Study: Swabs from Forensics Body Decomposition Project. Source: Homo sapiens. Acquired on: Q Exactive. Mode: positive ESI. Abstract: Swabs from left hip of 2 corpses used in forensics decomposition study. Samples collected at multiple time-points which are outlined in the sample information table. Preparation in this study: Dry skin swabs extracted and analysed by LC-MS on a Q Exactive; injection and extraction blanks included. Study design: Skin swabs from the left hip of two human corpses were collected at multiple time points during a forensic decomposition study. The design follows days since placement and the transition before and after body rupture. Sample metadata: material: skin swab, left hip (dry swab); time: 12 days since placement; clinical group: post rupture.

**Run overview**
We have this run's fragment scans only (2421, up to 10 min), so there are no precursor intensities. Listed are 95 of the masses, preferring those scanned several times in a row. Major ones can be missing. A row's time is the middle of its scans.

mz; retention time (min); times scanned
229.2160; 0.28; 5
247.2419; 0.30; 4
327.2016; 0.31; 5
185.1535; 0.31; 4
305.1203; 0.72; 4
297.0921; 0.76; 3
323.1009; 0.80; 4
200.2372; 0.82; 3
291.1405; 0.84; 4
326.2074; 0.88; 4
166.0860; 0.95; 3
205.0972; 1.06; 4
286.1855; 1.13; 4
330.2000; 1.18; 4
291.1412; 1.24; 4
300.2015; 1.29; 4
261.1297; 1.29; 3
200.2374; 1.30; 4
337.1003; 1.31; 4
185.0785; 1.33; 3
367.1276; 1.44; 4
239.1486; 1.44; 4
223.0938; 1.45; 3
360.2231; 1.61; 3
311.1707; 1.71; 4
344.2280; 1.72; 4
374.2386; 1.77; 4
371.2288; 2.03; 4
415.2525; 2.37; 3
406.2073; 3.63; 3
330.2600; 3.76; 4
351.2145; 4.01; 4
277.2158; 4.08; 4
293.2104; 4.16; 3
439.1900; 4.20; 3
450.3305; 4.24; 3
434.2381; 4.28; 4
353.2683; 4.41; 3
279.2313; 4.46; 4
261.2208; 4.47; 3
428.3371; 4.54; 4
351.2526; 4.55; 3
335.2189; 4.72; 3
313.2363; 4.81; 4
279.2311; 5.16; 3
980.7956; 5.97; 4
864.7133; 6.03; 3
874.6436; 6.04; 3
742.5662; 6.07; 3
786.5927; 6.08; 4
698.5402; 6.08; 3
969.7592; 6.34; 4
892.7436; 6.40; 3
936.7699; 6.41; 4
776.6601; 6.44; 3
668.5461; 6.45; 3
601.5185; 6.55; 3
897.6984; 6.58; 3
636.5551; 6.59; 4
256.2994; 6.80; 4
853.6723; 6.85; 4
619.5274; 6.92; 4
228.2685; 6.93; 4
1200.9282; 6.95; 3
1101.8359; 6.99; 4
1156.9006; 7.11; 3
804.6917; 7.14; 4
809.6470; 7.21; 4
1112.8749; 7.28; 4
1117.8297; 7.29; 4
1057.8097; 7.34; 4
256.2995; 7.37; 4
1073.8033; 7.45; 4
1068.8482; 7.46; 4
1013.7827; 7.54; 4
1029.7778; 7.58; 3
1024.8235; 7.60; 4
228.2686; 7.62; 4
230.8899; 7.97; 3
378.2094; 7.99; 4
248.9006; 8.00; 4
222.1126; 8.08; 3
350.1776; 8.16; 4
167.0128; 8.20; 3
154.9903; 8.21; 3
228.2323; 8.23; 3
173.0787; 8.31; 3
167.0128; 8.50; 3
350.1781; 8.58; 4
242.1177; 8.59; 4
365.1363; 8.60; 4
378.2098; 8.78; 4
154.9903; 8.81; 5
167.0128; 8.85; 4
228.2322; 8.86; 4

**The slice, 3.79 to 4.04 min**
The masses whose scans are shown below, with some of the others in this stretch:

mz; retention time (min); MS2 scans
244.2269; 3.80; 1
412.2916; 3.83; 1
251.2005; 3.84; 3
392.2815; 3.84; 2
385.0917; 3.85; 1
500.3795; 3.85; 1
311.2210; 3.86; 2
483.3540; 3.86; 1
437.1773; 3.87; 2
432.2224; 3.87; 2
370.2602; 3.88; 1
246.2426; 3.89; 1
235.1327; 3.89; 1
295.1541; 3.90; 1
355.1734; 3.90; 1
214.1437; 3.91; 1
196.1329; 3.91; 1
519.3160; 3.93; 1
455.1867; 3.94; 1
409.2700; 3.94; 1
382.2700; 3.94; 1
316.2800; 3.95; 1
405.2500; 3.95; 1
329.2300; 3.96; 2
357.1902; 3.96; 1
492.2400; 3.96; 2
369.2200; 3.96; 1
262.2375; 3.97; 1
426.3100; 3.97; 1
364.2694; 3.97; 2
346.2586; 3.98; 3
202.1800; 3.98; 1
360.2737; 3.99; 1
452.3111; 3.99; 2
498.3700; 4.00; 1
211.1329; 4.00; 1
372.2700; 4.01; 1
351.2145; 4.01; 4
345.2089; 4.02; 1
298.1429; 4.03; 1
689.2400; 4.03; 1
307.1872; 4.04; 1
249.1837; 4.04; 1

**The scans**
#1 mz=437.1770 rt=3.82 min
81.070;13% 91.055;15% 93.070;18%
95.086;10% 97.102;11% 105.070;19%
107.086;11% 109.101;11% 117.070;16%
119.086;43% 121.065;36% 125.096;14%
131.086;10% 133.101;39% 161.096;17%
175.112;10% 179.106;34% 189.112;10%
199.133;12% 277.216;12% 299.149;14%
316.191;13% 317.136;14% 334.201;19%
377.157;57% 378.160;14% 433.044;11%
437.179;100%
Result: Ion C20H30NaO9+, likely [M+Na]+ of C20H30O9; structure open. A better scan would help confirm this. (p = 0.89).
Assigned peaks:
- 437.179 C20H30NaO9+ (precursor)
- 377.157 C18H26NaO7+ (loss of C2H4O2)
- 317.136 C16H22NaO5+ (loss of C4H8O4)
- 299.149 C15H23O6+ (loss of C5H7NaO3)
- 199.133 C11H19O3+
- 189.112 C9H17O4+
- 179.106 C11H15O2+
- 175.112 C12H15O+
- 161.096 C11H13O+
- 131.086 C10H11+
- 125.096 C8H13O+
- 121.065 C8H9O+
- 119.086 C9H11+
- 117.070 C9H9+
- 109.101 C8H13+
- 107.086 C8H11+
- 105.070 C8H9+
- 97.102 C7H13+
- 95.086 C7H11+
- 93.070 C7H9+
- 91.055 C7H7+
- 81.070 C6H9+

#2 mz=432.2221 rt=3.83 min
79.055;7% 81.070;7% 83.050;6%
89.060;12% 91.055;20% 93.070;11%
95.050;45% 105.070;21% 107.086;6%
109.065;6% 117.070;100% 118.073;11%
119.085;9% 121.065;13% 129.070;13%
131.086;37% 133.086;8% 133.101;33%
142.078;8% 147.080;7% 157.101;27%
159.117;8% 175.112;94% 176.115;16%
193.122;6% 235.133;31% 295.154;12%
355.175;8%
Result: Elutes with scan 1, and the two masses fit one molecule, C20H30O9, as [M+Na]+ there and [M+NH4]+ here. The ion is then C20H34NO9+.
Assigned peaks:
- 355.175 C18H27O7+ (loss of C2H7NO2)
- 295.154 C16H23O5+ (loss of C4H11NO4)
- 235.133 C14H19O3+ (loss of C6H15NO6)
- 193.122 C12H17O2+
- 175.112 C12H15O+
- 159.117 C12H15+
- 157.101 C12H13+
- 147.080 C10H11O+
- 131.086 C10H11+
- 129.070 C10H9+
- 121.065 C8H9O+
- 119.085 C9H11+
- 117.070 C9H9+
- 109.065 C7H9O+
- 107.086 C8H11+
- 105.070 C8H9+
- 95.050 C6H7O+
- 93.070 C7H9+
- 91.055 C7H7+
- 89.060 C4H9O2+
- 83.050 C5H7O+
- 81.070 C6H9+
- 79.055 C6H7+

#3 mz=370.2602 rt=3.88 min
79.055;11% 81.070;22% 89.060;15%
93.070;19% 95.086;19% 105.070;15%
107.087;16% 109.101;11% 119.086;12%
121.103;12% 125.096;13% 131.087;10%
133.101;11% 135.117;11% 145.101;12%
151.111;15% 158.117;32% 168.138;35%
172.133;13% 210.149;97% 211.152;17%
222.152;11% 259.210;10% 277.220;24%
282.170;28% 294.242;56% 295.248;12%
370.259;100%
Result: Best ion formula, uncertain: C20H36NO5+. (p = 0.72).
Assigned peaks:
- 370.259 C20H36NO5+ (precursor)
- 294.242 C18H32NO2+ (loss of C2H4O3)
- 282.170 C15H24NO4+ (loss of C5H12O)
- 210.149 C12H20NO2+ (loss of C8H16O3)
- 172.133 C9H18NO2+ (loss of C11H18O3)
- 168.138 C10H18NO+
- 158.117 C8H16NO2+
- 151.111 C10H15O+
- 145.101 C11H13+
- 135.117 C10H15+
- 125.096 C8H13O+
- 119.086 C9H11+
- 109.101 C8H13+
- 105.070 C8H9+
- 95.086 C7H11+
- 93.070 C7H9+
- 81.070 C6H9+
- 79.055 C6H7+

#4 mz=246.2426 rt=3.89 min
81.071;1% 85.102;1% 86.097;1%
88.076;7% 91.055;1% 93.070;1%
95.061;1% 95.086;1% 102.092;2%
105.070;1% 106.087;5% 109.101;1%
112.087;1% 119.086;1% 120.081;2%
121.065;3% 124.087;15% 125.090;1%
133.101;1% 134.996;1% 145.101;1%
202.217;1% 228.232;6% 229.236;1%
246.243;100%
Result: The ion is C14H32NO2+.

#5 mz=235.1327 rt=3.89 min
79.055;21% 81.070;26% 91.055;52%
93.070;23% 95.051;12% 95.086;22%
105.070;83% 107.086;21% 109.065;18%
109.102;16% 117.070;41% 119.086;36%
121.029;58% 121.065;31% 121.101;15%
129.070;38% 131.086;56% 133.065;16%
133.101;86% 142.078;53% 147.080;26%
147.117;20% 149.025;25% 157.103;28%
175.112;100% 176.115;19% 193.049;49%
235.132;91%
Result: The ion is C14H19O3+. (p = 1.00).
Assigned peaks:
- 235.132 C14H19O3+ (precursor)
- 175.112 C12H15O+ (loss of C2H4O2)
- 147.117 C11H15+ (loss of C3H4O3)
- 147.080 C10H11O+ (loss of C4H8O2)
- 142.078 C11H10+•
- 133.065 C9H9O+ (loss of C5H10O2)
- 131.086 C10H11+ (loss of C4H8O3)
- 129.070 C10H9+ (loss of C4H10O3)
- 121.065 C8H9O+ (loss of C6H10O2)
- 121.029 C7H5O2+ (loss of C7H14O)
- 119.086 C9H11+ (loss of C5H8O3)
- 117.070 C9H9+ (loss of C5H10O3)
- 109.102 C8H13+ (loss of C6H6O3)
- 109.065 C7H9O+ (loss of C7H10O2)
- 107.086 C8H11+ (loss of C6H8O3)
- 105.070 C8H9+ (loss of C6H10O3)
- 95.086 C7H11+ (loss of C7H8O3)
- 93.070 C7H9+ (loss of C7H10O3)
- 91.055 C7H7+ (loss of C7H12O3)
- 81.070 C6H9+ (loss of C8H10O3)
- 79.055 C6H7+ (loss of C8H12O3)

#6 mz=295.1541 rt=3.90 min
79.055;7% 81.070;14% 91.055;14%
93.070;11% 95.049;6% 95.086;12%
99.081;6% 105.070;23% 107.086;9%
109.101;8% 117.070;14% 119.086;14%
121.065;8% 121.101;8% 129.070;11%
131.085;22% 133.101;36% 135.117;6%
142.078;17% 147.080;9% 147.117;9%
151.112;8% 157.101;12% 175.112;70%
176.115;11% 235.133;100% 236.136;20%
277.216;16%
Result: Ion C16H23O5+, likely [M+H]+ of C16H22O5; structure open. (p = 0.93).
Assigned peaks:
- 235.133 C14H19O3+ (loss of C2H4O2)
- 175.112 C12H15O+ (loss of C4H8O4)
- 157.101 C12H13+ (loss of C4H10O5)
- 151.112 C10H15O+ (loss of C6H8O4)
- 147.117 C11H15+ (loss of C5H8O5)
- 147.080 C10H11O+ (loss of C6H12O4)
- 142.078 C11H10+•
- 135.117 C10H15+ (loss of C6H8O5)
- 131.085 C10H11+ (loss of C6H12O5)
- 129.070 C10H9+ (loss of C6H14O5)
- 121.065 C8H9O+ (loss of C8H14O4)
- 119.086 C9H11+ (loss of C7H12O5)
- 117.070 C9H9+ (loss of C7H14O5)
- 109.101 C8H13+ (loss of C8H10O5)
- 107.086 C8H11+ (loss of C8H12O5)
- 105.070 C8H9+ (loss of C8H14O5)
- 99.081 C6H11O+ (loss of C10H12O4)
- 95.086 C7H11+
- 95.049 C6H7O+
- 93.070 C7H9+
- 91.055 C7H7+
- 81.070 C6H9+
- 79.055 C6H7+

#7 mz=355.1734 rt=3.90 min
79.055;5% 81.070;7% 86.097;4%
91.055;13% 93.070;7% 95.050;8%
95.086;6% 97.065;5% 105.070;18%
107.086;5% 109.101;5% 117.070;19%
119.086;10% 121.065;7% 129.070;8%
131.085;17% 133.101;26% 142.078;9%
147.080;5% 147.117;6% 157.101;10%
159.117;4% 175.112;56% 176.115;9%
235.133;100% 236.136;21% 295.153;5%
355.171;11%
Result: Ion C18H27O7+, likely [M+H]+ of C18H26O7; structure open. (p = 0.93).
Assigned peaks:
- 295.153 C16H23O5+ (loss of C2H4O2)
- 235.133 C14H19O3+ (loss of C4H8O4)
- 175.112 C12H15O+ (loss of C6H12O6)
- 157.101 C12H13+ (loss of C6H14O7)
- 147.117 C11H15+
- 147.080 C10H11O+
- 131.085 C10H11+
- 129.070 C10H9+
- 121.065 C8H9O+
- 119.086 C9H11+
- 117.070 C9H9+
- 109.101 C8H13+
- 107.086 C8H11+
- 105.070 C8H9+
- 97.065 C6H9O+
- 95.086 C7H11+
- 95.050 C6H7O+
- 93.070 C7H9+
- 91.055 C7H7+
- 81.070 C6H9+
- 79.055 C6H7+

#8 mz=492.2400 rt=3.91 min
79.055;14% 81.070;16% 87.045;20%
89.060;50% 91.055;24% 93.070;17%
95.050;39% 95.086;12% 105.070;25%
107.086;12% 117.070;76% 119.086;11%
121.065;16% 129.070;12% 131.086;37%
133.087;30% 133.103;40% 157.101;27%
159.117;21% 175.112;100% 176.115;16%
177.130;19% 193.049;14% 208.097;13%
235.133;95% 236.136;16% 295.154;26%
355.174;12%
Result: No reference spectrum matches. No confident formula. Fragments with one fitting formula: 159.117 C12H15+, 157.101 C12H13+, 131.086 C10H11+, 129.070 C10H9+, 121.065 C8H9O+, 119.086 C9H11+, 117.070 C9H9+, 107.086 C8H11+, 105.070 C8H9+, 95.086 C7H11+, 95.050 C6H7O+, 93.070 C7H9+, 91.055 C7H7+, 89.060 C4H9O2+, 87.045 C4H7O2+, 81.070 C6H9+, 79.055 C6H7+.

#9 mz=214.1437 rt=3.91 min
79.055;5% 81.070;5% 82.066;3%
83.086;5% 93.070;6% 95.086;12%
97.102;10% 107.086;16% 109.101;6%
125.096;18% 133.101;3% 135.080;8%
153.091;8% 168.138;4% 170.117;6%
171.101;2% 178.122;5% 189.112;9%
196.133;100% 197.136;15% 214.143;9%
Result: The ion is C11H20NO3+. (p = 1.00).
Assigned peaks:
- 214.143 C11H20NO3+ (precursor)
- 196.133 C11H18NO2+ (loss of H2O)
- 178.122 C11H16NO+ (loss of 2 H2O)
- 170.117 C9H16NO2+ (loss of C2H4O)
- 168.138 C10H18NO+ (loss of CH2O2)
- 153.091 C9H13O2+ (loss of C2H7NO)
- 135.080 C9H11O+
- 125.096 C8H13O+ (loss of C3H7NO2)
- 109.101 C8H13+ (loss of C3H7NO3)
- 107.086 C8H11+ (loss of C3H9NO3)
- 97.102 C7H13+ (loss of C4H7NO3)
- 95.086 C7H11+ (loss of C4H9NO3)
- 93.070 C7H9+ (loss of C4H11NO3)
- 83.086 C6H11+ (loss of C5H9NO3)
- 81.070 C6H9+ (loss of C5H11NO3)
- 79.055 C6H7+ (loss of C5H13NO3)

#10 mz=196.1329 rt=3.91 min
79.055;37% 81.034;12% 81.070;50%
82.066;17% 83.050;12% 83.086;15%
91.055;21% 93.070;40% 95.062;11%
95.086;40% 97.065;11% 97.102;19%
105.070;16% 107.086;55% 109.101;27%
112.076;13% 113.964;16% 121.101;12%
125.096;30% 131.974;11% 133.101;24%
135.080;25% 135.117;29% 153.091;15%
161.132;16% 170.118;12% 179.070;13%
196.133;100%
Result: The ion is C11H18NO2+. (p = 0.92).
Assigned peaks:
- 196.133 C11H18NO2+ (precursor)
- 170.118 C9H16NO2+ (loss of C2H2)
- 153.091 C9H13O2+ (loss of C2H5N)
- 135.117 C10H15+ (loss of CH3NO2)
- 135.080 C9H11O+ (loss of C2H7NO)
- 125.096 C8H13O+ (loss of C3H5NO)
- 112.076 C6H10NO+ (loss of C5H8O)
- 109.101 C8H13+ (loss of C3H5NO2)
- 107.086 C8H11+ (loss of C3H7NO2)
- 105.070 C8H9+ (loss of C3H9NO2)
- 97.102 C7H13+ (loss of C4H5NO2)
- 97.065 C6H9O+ (loss of C5H9NO)
- 95.086 C7H11+ (loss of C4H7NO2)
- 93.070 C7H9+ (loss of C4H9NO2)
- 91.055 C7H7+ (loss of C4H11NO2)
- 83.086 C6H11+ (loss of C5H7NO2)
- 83.050 C5H7O+ (loss of C6H11NO)
- 82.066 C5H8N+ (loss of C6H10O2)
- 81.070 C6H9+ (loss of C5H9NO2)
- 81.034 C5H5O+ (loss of C6H13NO)
- 79.055 C6H7+ (loss of C5H11NO2)

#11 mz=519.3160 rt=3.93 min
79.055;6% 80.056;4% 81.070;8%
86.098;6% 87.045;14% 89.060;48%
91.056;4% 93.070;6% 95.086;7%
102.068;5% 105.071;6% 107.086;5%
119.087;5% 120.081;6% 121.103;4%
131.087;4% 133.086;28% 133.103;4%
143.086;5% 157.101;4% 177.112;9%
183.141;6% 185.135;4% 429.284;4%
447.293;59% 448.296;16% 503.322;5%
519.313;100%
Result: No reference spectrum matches. No confident formula. Fragments with one fitting formula: 157.101 C12H13+, 143.086 C11H11+, 120.081 C8H10N+, 107.086 C8H11+, 95.086 C7H11+, 93.070 C7H9+, 89.060 C4H9O2+, 87.045 C4H7O2+, 81.070 C6H9+, 79.055 C6H7+.

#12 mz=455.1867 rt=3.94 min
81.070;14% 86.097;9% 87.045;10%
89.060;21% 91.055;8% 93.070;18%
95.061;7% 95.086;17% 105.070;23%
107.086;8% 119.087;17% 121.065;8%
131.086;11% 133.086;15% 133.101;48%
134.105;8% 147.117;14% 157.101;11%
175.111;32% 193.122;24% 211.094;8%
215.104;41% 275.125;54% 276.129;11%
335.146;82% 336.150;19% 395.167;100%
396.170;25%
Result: Ion C20H32NaO10+, likely [M+Na]+ of C20H32O10; structure open. (p = 0.78).
Assigned peaks:
- 395.167 C18H28NaO8+ (loss of C2H4O2)
- 335.146 C16H24NaO6+ (loss of C4H8O4)
- 275.125 C14H20NaO4+ (loss of C6H12O6)
- 215.104 C12H16NaO2+
- 211.094 C9H16NaO4+
- 193.122 C12H17O2+
- 175.111 C12H15O+
- 157.101 C12H13+
- 147.117 C11H15+
- 131.086 C10H11+
- 121.065 C8H9O+
- 107.086 C8H11+
- 105.070 C8H9+
- 95.086 C7H11+
- 93.070 C7H9+
- 91.055 C7H7+
- 89.060 C4H9O2+
- 87.045 C4H7O2+
- 81.070 C6H9+
Chance of each structure for C20H32O10 [M+Na]+:
- 5,6,7,8-tetraacetyloxydodecanoic acid, CCCCC(OC(C)=O)C(OC(C)=O)C(OC(C)=O)C(CCCC(=O)O)OC(C)=O: 20%
- not listed: 80%

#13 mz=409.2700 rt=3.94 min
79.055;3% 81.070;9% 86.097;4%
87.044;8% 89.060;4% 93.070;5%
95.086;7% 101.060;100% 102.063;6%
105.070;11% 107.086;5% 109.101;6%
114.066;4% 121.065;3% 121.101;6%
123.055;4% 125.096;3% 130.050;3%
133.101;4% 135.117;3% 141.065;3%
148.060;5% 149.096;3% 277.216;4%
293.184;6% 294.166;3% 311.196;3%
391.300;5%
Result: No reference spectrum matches. Formula candidates: C22H37N2O5+, score 0.28. Fragments with one fitting formula: 109.101 C8H13+, 105.070 C8H9+, 101.060 C5H9O2+, 95.086 C7H11+, 87.044 C4H7O2+, 81.070 C6H9+.

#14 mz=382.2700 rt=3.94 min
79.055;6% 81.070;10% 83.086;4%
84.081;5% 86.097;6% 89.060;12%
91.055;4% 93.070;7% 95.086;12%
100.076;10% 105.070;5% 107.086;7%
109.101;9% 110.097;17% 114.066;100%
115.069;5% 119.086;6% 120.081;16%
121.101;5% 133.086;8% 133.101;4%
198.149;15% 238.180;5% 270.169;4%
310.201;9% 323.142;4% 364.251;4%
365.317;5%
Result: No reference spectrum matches. Formula candidates: C20H36N3O4+, score 0.70. Top candidate: [M+H]+ of C20H35N3O4. Under C20H36N3O4+: fragment formulas: 310.201 C17H28NO4+, 270.169 C14H24NO4+, 238.180 C14H24NO2+, 198.149 C11H20NO2+, 120.081 C8H10N+, 119.086 C9H11+, 114.066 C4H8N3O+, 110.097 C7H12N+, 109.101 C8H13+, 107.086 C8H11+, 105.070 C8H9+, 100.076 C5H10NO+, 95.086 C7H11+, 93.070 C7H9+, 91.055 C7H7+, 86.097 C5H12N+, 84.081 C5H10N+, 83.086 C6H11+, 81.070 C6H9+, 79.055 C6H7+.

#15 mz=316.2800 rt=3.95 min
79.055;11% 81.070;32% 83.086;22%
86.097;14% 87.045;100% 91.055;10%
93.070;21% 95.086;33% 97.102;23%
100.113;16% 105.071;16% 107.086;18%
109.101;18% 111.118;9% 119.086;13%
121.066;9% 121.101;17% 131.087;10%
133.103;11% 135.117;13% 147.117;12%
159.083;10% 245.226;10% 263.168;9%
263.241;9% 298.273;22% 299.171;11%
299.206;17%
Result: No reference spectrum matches. No confident formula. Fragments with one fitting formula: 109.101 C8H13+, 107.086 C8H11+, 100.113 C6H14N+, 97.102 C7H13+, 95.086 C7H11+, 93.070 C7H9+, 91.055 C7H7+, 87.045 C4H7O2+, 86.097 C5H12N+, 83.086 C6H11+, 81.070 C6H9+, 79.055 C6H7+.

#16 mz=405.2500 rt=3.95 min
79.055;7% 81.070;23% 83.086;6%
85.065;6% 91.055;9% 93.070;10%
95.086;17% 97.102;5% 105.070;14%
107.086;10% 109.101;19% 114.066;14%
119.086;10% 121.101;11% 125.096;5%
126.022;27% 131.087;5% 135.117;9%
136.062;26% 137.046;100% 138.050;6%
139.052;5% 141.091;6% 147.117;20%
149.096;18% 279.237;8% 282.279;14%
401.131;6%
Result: Best ion formula, uncertain: C21H33N4O4+. A better scan would help confirm this. (p = 0.57).
Assigned peaks:
- 149.096 C10H13O+
- 147.117 C11H15+
- 141.091 C8H13O2+
- 137.046 C5H5N4O+
- 136.062 C4H10NO4+
- 135.117 C10H15+
- 125.096 C8H13O+
- 119.086 C9H11+
- 114.066 C4H8N3O+
- 109.101 C8H13+
- 107.086 C8H11+
- 105.070 C8H9+
- 97.102 C7H13+
- 95.086 C7H11+
- 93.070 C7H9+
- 91.055 C7H7+
- 85.065 C5H9O+
- 83.086 C6H11+
- 81.070 C6H9+
- 79.055 C6H7+

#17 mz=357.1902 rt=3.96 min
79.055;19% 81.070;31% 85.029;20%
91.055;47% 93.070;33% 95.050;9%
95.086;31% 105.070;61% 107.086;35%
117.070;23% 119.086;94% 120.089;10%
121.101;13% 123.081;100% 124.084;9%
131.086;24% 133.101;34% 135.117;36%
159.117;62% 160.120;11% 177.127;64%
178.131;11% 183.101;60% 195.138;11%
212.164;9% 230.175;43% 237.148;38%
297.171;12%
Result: Ion C18H29O7+, likely [M+H]+ of C18H28O7; structure open. (p = 0.94).
Assigned peaks:
- 297.171 C16H25O5+ (loss of C2H4O2)
- 237.148 C14H21O3+ (loss of C4H8O4)
- 195.138 C12H19O2+ (loss of C6H10O5)
- 183.101 C10H15O3+ (loss of C8H14O4)
- 177.127 C12H17O+ (loss of C6H12O6)
- 159.117 C12H15+ (loss of C6H14O7)
- 135.117 C10H15+
- 131.086 C10H11+
- 123.081 C8H11O+
- 119.086 C9H11+
- 117.070 C9H9+
- 107.086 C8H11+
- 105.070 C8H9+
- 95.086 C7H11+
- 95.050 C6H7O+
- 93.070 C7H9+
- 91.055 C7H7+
- 85.029 C4H5O2+
- 81.070 C6H9+
- 79.055 C6H7+

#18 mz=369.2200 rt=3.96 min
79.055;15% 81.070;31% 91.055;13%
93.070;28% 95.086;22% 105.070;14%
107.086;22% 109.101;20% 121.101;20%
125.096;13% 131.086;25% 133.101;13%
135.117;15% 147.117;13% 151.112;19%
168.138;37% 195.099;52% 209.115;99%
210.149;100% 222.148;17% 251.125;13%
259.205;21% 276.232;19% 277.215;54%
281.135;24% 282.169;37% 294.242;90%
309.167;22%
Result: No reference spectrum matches. No confident formula. Fragments with one fitting formula: 147.117 C11H15+, 135.117 C10H15+, 131.086 C10H11+, 109.101 C8H13+, 107.086 C8H11+, 105.070 C8H9+, 95.086 C7H11+, 93.070 C7H9+, 91.055 C7H7+, 81.070 C6H9+, 79.055 C6H7+.

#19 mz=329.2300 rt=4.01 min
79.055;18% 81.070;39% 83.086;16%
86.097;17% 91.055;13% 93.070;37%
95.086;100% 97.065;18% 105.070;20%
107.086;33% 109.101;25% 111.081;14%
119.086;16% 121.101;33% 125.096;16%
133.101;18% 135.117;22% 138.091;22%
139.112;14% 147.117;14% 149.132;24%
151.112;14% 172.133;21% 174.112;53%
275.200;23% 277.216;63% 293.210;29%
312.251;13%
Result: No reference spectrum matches. No confident formula. Neutral losses: 2 H2O to 293.210, 3 H2O to 275.200. Fragments with one fitting formula: 149.132 C11H17+, 147.117 C11H15+, 135.117 C10H15+, 119.086 C9H11+, 111.081 C7H11O+, 109.101 C8H13+, 107.086 C8H11+, 105.070 C8H9+, 97.065 C6H9O+, 95.086 C7H11+, 93.070 C7H9+, 91.055 C7H7+, 86.097 C5H12N+, 83.086 C6H11+, 81.070 C6H9+, 79.055 C6H7+.

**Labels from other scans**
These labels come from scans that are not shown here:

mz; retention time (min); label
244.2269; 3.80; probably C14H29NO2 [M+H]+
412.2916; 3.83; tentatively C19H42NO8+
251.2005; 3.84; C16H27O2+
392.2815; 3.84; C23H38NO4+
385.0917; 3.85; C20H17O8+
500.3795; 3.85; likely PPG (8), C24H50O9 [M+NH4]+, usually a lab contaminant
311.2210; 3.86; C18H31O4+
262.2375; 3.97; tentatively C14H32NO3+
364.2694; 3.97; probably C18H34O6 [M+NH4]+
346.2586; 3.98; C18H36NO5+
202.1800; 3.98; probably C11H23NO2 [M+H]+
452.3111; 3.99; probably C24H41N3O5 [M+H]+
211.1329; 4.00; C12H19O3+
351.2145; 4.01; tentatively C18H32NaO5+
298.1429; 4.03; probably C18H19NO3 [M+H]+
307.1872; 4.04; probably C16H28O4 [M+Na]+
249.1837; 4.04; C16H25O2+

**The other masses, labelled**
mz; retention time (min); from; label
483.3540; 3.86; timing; probably [M+H]+ of the molecule that gives 500.3795 (likely PPG (8)), usually a lab contaminant
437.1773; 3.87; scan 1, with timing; probably [M+Na]+ of the molecule that gives 432.2224 (C20H30O9)
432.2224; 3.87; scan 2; probably C20H30O9 [M+NH4]+
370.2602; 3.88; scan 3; tentatively C20H36NO5+
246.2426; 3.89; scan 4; probably C14H32NO2+
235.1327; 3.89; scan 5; C14H19O3+
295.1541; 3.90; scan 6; probably C16H22O5 [M+H]+
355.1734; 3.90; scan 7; probably C18H26O7 [M+H]+
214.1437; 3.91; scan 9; C11H20NO3+
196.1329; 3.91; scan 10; C11H18NO2+
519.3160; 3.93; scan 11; unassigned
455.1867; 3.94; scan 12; probably C20H32O10 [M+Na]+
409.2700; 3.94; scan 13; unassigned
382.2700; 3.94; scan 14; unassigned
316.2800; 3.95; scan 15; unassigned
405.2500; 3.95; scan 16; tentatively C21H33N4O4+
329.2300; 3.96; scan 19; unassigned
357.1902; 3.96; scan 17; probably C18H28O7 [M+H]+
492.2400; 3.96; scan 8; unassigned
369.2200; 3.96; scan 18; unassigned
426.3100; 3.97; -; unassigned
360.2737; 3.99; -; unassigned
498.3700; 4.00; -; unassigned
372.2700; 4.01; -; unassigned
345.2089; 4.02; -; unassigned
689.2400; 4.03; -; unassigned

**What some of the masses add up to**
- At 3.85 min, 2 masses probably come from one molecule, likely PPG (8) (C24H50O9), usually a lab contaminant: 500.3795 [M+NH4]+ and 483.3540 [M+H]+.
- At 3.87 min, 2 masses probably come from one molecule, C20H30O9: 432.2224 [M+NH4]+ and 437.1773 [M+Na]+.